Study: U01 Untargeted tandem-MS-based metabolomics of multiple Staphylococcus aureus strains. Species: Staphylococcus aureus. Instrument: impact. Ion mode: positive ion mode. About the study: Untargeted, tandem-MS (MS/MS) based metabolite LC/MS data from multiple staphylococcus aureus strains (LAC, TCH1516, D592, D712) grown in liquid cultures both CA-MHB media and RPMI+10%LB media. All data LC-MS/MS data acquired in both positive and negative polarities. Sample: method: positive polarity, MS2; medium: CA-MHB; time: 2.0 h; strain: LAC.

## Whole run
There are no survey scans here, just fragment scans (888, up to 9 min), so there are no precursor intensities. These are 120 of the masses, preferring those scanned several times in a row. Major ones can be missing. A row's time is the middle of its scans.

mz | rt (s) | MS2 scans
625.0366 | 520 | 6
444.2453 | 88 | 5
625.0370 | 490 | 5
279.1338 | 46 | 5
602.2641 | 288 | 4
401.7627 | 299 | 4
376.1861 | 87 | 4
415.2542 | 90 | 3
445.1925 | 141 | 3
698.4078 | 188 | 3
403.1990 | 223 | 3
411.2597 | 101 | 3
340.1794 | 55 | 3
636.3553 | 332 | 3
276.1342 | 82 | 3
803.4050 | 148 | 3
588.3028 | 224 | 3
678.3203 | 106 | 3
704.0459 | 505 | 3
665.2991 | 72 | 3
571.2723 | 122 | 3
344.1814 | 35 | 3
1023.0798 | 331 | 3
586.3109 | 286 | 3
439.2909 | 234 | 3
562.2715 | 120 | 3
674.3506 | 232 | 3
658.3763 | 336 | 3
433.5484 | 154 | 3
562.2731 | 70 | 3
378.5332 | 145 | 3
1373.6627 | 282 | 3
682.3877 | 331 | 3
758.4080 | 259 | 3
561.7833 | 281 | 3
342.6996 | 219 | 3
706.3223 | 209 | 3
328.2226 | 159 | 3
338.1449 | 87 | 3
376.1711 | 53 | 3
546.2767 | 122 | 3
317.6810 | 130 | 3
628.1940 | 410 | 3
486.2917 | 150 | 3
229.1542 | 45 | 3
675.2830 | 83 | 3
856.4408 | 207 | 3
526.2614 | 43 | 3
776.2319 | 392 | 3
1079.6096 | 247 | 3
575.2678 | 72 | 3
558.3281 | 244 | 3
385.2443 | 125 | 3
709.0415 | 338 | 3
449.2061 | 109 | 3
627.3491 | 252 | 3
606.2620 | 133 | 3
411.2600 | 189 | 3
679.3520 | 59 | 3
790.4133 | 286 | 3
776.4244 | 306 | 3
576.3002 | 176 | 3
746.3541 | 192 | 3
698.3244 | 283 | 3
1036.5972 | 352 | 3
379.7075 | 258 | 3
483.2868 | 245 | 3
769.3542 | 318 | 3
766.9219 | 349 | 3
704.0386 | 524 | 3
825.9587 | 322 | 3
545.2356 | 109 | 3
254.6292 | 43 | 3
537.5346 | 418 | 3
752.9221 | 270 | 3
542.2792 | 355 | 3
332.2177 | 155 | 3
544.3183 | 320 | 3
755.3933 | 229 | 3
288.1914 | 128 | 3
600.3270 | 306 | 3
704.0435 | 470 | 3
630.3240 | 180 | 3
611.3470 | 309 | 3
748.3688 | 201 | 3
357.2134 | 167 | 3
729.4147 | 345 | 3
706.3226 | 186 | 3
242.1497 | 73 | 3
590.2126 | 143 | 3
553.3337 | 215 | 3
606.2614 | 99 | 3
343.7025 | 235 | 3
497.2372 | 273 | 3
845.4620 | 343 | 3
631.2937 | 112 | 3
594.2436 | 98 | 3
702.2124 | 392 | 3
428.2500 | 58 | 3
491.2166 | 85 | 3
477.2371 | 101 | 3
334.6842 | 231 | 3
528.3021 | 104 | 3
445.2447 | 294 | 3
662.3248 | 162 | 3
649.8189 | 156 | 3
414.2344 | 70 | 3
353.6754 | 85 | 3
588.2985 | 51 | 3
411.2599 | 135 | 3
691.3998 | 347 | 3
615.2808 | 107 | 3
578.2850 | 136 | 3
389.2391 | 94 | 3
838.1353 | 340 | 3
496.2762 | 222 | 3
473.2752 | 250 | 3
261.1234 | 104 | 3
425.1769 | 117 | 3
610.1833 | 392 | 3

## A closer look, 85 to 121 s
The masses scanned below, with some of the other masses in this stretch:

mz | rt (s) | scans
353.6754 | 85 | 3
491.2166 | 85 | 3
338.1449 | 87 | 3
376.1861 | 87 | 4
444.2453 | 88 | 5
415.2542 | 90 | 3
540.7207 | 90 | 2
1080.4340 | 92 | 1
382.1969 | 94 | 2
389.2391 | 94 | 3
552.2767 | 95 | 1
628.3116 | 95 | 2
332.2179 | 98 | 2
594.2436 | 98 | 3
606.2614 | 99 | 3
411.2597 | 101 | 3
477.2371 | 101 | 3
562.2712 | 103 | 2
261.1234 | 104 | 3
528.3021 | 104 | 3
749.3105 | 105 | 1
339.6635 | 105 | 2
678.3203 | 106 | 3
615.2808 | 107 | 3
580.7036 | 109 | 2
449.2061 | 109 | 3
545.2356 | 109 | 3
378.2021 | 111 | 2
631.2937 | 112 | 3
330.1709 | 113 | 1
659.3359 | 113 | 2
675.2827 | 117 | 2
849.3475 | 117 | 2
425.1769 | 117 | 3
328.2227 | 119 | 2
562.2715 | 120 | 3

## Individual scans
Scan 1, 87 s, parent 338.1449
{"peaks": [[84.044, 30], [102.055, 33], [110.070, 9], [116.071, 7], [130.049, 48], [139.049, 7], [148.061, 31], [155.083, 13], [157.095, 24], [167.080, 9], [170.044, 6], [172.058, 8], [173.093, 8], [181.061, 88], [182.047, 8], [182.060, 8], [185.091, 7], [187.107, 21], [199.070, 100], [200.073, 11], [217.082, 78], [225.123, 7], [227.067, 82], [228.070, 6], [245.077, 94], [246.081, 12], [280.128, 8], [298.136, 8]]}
Low-mass fragments fit 130.049 C5H8NO3+, 116.071 C5H10NO2+, 102.055 C4H8NO2+, 84.044 C4H6NO+. No confident formula. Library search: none.

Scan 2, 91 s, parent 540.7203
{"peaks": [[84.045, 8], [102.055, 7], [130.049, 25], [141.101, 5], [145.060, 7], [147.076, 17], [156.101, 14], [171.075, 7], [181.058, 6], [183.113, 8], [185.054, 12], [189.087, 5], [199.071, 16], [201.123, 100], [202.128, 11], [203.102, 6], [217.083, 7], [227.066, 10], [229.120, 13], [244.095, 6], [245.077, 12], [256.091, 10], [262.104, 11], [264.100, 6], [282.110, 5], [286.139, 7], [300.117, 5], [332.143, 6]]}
Low-mass fragments fit 102.055 C4H8NO2+, 84.045 C4H6NO+. No confident formula. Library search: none.

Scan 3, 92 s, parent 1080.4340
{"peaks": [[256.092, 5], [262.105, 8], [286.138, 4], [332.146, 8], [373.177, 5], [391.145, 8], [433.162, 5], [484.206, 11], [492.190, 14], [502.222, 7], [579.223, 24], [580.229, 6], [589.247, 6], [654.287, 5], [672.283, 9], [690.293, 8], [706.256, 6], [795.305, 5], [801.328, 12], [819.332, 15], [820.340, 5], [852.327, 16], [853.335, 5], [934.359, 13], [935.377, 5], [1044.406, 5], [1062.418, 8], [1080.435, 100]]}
Mass differences fit H2O to 1062.418, 2 H2O to 1044.406. No confident formula. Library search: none.

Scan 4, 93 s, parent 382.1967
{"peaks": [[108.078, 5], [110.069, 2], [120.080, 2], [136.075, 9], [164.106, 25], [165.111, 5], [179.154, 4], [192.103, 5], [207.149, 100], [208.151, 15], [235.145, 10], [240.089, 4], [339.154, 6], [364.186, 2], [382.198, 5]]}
Tentative composition C18H28N3O6+.
Annotated peaks: m/z 382.198 C18H28N3O6+ precursor; m/z 339.154 C16H23N2O6+; m/z 207.149 C12H19N2O+; m/z 179.154 C11H19N2+; m/z 164.106 C10H14NO+; m/z 136.075 C8H10NO+

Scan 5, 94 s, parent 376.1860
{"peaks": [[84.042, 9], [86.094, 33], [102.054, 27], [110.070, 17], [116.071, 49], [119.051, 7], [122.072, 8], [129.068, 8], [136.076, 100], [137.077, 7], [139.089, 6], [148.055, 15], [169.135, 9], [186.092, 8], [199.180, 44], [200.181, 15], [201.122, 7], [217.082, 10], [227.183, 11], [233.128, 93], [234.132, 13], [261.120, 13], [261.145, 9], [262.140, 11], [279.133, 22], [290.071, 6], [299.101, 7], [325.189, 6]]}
Ion C19H26N3O5+, likely [M+H]+ of C19H25N3O5; structure open.
Annotated peaks: m/z 299.101 C16H15N2O4+; m/z 279.133 C14H19N2O4+; m/z 262.140 C10H20N3O5+; m/z 261.120 C14H17N2O3+; m/z 233.128 C13H17N2O2+; m/z 217.082 C8H13N2O5+; m/z 201.122 C9H17N2O3+; m/z 136.076 C8H10NO+; m/z 116.071 C5H10NO2+; m/z 110.070 C5H8N3+; m/z 102.054 C4H8NO2+
Ranked candidates for C19H25N3O5 [M+H]+: Pro-Tyr-Pro, O=C(NC(Cc1ccc(O)cc1)C(=O)N1CCCC1C(=O)O)C1CCCN1 0.20; Tyr-Pro-Pro, NC(Cc1ccc(O)cc1)C(=O)N1CCCC1C(=O)N1CCCC1C(=O)O 0.09; O=C(NC(Cc1ccccc1O)C(=O)N1CCCC1C(=O)O)C1CCCN1 (in silico) 0.04; O=C(NC(Cc1cccc(O)c1)C(=O)N1CCCC1C(=O)O)C1CCCN1 (in silico) 0.03; none of these 0.64

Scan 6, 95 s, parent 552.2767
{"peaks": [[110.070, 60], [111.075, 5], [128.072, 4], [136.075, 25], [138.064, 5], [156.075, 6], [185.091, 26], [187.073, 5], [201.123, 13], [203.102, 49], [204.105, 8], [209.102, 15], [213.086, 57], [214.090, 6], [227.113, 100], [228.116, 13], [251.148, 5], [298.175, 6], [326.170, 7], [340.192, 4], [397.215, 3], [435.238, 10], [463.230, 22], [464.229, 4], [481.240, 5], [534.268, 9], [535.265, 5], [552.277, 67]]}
Ion C24H38N7O8+, likely [M+H]+ of C24H37N7O8; structure open.
Annotated peaks: m/z 552.277 C24H38N7O8+ precursor; m/z 534.268 C24H36N7O7+; m/z 481.240 C21H33N6O7+; m/z 463.230 C21H31N6O6+; m/z 201.123 C9H17N2O3+; m/z 187.073 C8H7N6+; m/z 185.091 C8H13N2O3+; m/z 156.075 C6H10N3O2+; m/z 136.075 C8H10NO+; m/z 110.070 C5H8N3+

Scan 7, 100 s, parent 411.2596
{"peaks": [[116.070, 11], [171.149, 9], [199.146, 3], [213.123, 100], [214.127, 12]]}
[M+H]+ of C20H34N4O5; probably CC(C)C(N)C(=O)NC(C(=O)N1CCCC1C(=O)N1CCCC1C(=O)O)C(C)C or a near isomer.
Annotated peaks: m/z 213.123 C10H17N2O3+; m/z 171.149 C9H19N2O+; m/z 116.070 C5H10NO2+

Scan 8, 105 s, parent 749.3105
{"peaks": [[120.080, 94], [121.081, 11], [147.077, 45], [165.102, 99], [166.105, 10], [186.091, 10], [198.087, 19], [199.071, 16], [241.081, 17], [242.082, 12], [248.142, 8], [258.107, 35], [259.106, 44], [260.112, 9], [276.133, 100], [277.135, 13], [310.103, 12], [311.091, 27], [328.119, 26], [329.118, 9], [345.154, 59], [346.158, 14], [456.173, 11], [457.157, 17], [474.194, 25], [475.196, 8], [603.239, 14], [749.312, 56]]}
Tentative composition C32H45N8O13+.
Annotated peaks: m/z 749.312 C32H45N8O13+ precursor; m/z 276.133 C14H18N3O3+; m/z 259.106 C14H15N2O3+; m/z 248.142 C18H18N+; m/z 198.087 C8H12N3O3+; m/z 186.091 C12H12NO+; m/z 165.102 C9H13N2O+; m/z 147.077 C5H11N2O3+; m/z 120.080 C8H10N+
Ranked candidates for C32H44N8O13 [M+H]+: C=C(NC(=O)C(CCC(N)=O)NC(=O)C(N)Cc1ccccc1)C(=O)NC(CCC(=O)O)C(=O)NC(CCC(=O)O)C(=O)NC(CCC(N)=O)C(=O)O (in silico) 0.12; none of these 0.88

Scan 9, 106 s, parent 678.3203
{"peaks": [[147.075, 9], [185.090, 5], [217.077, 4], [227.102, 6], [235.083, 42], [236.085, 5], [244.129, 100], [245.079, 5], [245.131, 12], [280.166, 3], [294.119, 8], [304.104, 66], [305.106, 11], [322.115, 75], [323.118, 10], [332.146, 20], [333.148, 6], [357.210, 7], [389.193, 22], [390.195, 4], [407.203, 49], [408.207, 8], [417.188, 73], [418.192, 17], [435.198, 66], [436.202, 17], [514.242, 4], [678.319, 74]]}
Tentative composition C29H44N9O10+.
Annotated peaks: m/z 678.319 C29H44N9O10+ precursor; m/z 185.090 C8H13N2O3+; m/z 147.075 C5H11N2O3+

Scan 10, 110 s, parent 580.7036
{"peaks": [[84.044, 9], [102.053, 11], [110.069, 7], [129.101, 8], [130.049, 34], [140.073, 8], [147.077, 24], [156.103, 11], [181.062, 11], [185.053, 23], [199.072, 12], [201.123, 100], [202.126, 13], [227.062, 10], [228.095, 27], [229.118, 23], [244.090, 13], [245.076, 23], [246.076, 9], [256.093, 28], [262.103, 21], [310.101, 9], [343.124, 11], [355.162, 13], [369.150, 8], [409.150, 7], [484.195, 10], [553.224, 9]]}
Low-mass fragments fit 130.049 C5H8NO3+, 102.053 C4H8NO2+. No confident formula. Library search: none.

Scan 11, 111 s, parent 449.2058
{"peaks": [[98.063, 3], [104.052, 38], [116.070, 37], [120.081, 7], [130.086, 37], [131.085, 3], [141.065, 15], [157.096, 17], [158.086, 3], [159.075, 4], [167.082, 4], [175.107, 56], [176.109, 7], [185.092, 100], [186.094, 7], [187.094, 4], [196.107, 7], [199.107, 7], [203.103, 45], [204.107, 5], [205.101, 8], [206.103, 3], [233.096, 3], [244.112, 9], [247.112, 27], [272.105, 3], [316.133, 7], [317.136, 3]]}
Tentatively CSCCC(NC(=O)C(NC(=O)C(N)C(C)O)C(C)O)C(=O)N1CCCC1C(=O)O or a related isomer (C18H32N4O7S, [M+H]+).
Annotated peaks: m/z 247.112 C10H19N2O3S+; m/z 205.101 C16H13+; m/z 203.103 C8H15N2O4+; m/z 199.107 C9H15N2O3+; m/z 196.107 C9H14N3O2+; m/z 185.092 C8H13N2O3+; m/z 175.107 C7H15N2O3+; m/z 167.082 C8H11N2O2+; m/z 159.075 C6H11N2O3+; m/z 157.096 C7H13N2O2+; m/z 141.065 C6H9N2O2+; m/z 130.086 C6H12NO2+; m/z 120.081 C8H10N+; m/z 116.070 C5H10NO2+; m/z 104.052 C4H10NS+

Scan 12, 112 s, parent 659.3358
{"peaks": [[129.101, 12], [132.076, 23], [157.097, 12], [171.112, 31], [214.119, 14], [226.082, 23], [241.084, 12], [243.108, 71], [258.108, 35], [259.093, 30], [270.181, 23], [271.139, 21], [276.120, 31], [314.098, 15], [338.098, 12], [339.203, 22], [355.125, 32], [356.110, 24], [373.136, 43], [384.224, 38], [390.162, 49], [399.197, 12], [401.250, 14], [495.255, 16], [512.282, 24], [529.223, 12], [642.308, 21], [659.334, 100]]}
Ion C27H47N8O11+, likely [M+H]+ of C27H46N8O11; structure open.
Annotated peaks: m/z 659.334 C27H47N8O11+ precursor; m/z 642.308 C27H44N7O11+; m/z 373.136 C14H21N4O8+; m/z 270.181 C13H24N3O3+; m/z 171.112 C8H15N2O2+; m/z 157.097 C7H13N2O2+; m/z 132.076 C4H10N3O2+; m/z 129.101 C6H13N2O+
Ranked candidates for C27H46N8O11 [M+H]+: CCC(C)C(N)C(=O)NCC(=O)NC(C(=O)NC(CC(N)=O)C(=O)NC(CCC(N)=O)C(=O)NC(CCC(=O)O)C(=O)O)C(C)C (in silico) 0.16; none of these 0.84

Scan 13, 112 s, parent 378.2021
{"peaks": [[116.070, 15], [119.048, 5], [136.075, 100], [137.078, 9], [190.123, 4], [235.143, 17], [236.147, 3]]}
[M+H]+ of C19H27N3O5; probably Tyr-Val-Pro, CC(C)C(NC(=O)C(N)Cc1ccc(O)cc1)C(=O)N1CCCC1C(=O)O or a near isomer.
Annotated peaks: m/z 235.143 C13H19N2O2+; m/z 190.123 C12H16NO+; m/z 136.075 C8H10NO+; m/z 119.048 C8H7O+; m/z 116.070 C5H10NO2+

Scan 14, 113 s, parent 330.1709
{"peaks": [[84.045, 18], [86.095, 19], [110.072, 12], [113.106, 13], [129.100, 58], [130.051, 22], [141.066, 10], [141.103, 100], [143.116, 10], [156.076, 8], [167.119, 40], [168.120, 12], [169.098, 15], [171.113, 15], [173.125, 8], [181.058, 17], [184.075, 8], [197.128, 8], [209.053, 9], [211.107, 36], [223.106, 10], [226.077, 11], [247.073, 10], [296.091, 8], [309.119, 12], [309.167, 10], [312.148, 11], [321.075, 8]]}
Low-mass fragments fit 141.103 C7H13N2O+, 113.106 C6H13N2+, 86.095 C5H12N+, 84.045 C4H6NO+. No confident formula. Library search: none.

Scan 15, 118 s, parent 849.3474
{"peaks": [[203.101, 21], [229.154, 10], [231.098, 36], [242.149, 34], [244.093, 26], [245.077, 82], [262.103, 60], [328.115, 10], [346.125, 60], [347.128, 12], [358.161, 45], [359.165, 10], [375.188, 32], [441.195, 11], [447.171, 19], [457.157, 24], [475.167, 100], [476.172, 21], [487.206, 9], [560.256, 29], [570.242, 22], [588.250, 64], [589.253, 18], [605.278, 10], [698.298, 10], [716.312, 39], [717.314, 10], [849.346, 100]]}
Tentative composition C33H53N8O18+.
Annotated peaks: m/z 849.346 C33H53N8O18+ precursor; m/z 242.149 C11H20N3O3+; m/z 229.154 C11H21N2O3+

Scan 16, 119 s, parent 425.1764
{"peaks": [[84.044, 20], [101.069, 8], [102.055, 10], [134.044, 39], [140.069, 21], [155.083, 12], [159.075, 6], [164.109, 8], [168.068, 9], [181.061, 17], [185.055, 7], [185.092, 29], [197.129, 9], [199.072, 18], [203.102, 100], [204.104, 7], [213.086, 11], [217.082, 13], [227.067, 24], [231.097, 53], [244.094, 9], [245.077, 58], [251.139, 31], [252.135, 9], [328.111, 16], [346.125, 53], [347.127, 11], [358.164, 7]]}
Low-mass fragments fit 102.055 C4H8NO2+, 84.044 C4H6NO+. No confident formula. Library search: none.

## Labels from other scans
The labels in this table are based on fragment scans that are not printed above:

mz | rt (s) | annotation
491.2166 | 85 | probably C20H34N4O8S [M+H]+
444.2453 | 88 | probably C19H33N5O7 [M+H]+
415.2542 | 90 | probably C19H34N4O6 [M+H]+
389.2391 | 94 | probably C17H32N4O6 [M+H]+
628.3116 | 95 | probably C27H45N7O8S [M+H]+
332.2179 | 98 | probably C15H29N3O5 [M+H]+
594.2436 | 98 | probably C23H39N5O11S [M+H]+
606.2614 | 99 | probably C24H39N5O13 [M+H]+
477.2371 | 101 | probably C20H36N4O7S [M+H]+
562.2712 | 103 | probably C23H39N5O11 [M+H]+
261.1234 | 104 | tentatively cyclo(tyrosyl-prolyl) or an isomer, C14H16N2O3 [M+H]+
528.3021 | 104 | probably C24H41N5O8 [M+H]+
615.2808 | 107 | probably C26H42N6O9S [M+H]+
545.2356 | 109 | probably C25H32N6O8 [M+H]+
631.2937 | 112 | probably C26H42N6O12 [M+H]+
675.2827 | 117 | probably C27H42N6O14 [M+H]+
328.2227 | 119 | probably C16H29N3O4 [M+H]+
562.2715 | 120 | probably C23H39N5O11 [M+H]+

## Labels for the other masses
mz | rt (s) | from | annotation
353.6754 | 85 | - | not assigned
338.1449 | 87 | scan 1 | not assigned
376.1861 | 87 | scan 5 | probably C19H25N3O5 [M+H]+
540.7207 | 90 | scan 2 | not assigned
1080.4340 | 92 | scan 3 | not assigned
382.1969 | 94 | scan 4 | tentatively C18H28N3O6+
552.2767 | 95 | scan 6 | probably C24H37N7O8 [M+H]+
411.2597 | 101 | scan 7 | likely CC(C)C(N)C(=O)NC(C(=O)N1CCCC1C(=O)N1CCCC1C(=O)O)C(C)C or an isomer, C20H34N4O5 [M+H]+
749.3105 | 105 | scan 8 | tentatively C32H45N8O13+
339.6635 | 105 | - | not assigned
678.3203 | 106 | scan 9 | tentatively C29H44N9O10+
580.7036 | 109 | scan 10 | not assigned
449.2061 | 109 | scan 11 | tentatively CSCCC(NC(=O)C(NC(=O)C(N)C(C)O)C(C)O)C(=O)N1CCCC1C(=O)O or an isomer, C18H32N4O7S [M+H]+
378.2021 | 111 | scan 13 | likely Tyr-Val-Pro or an isomer, C19H27N3O5 [M+H]+
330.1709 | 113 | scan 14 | not assigned
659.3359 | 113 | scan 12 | probably C27H46N8O11 [M+H]+
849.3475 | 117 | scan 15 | tentatively C33H53N8O18+
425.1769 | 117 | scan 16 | not assigned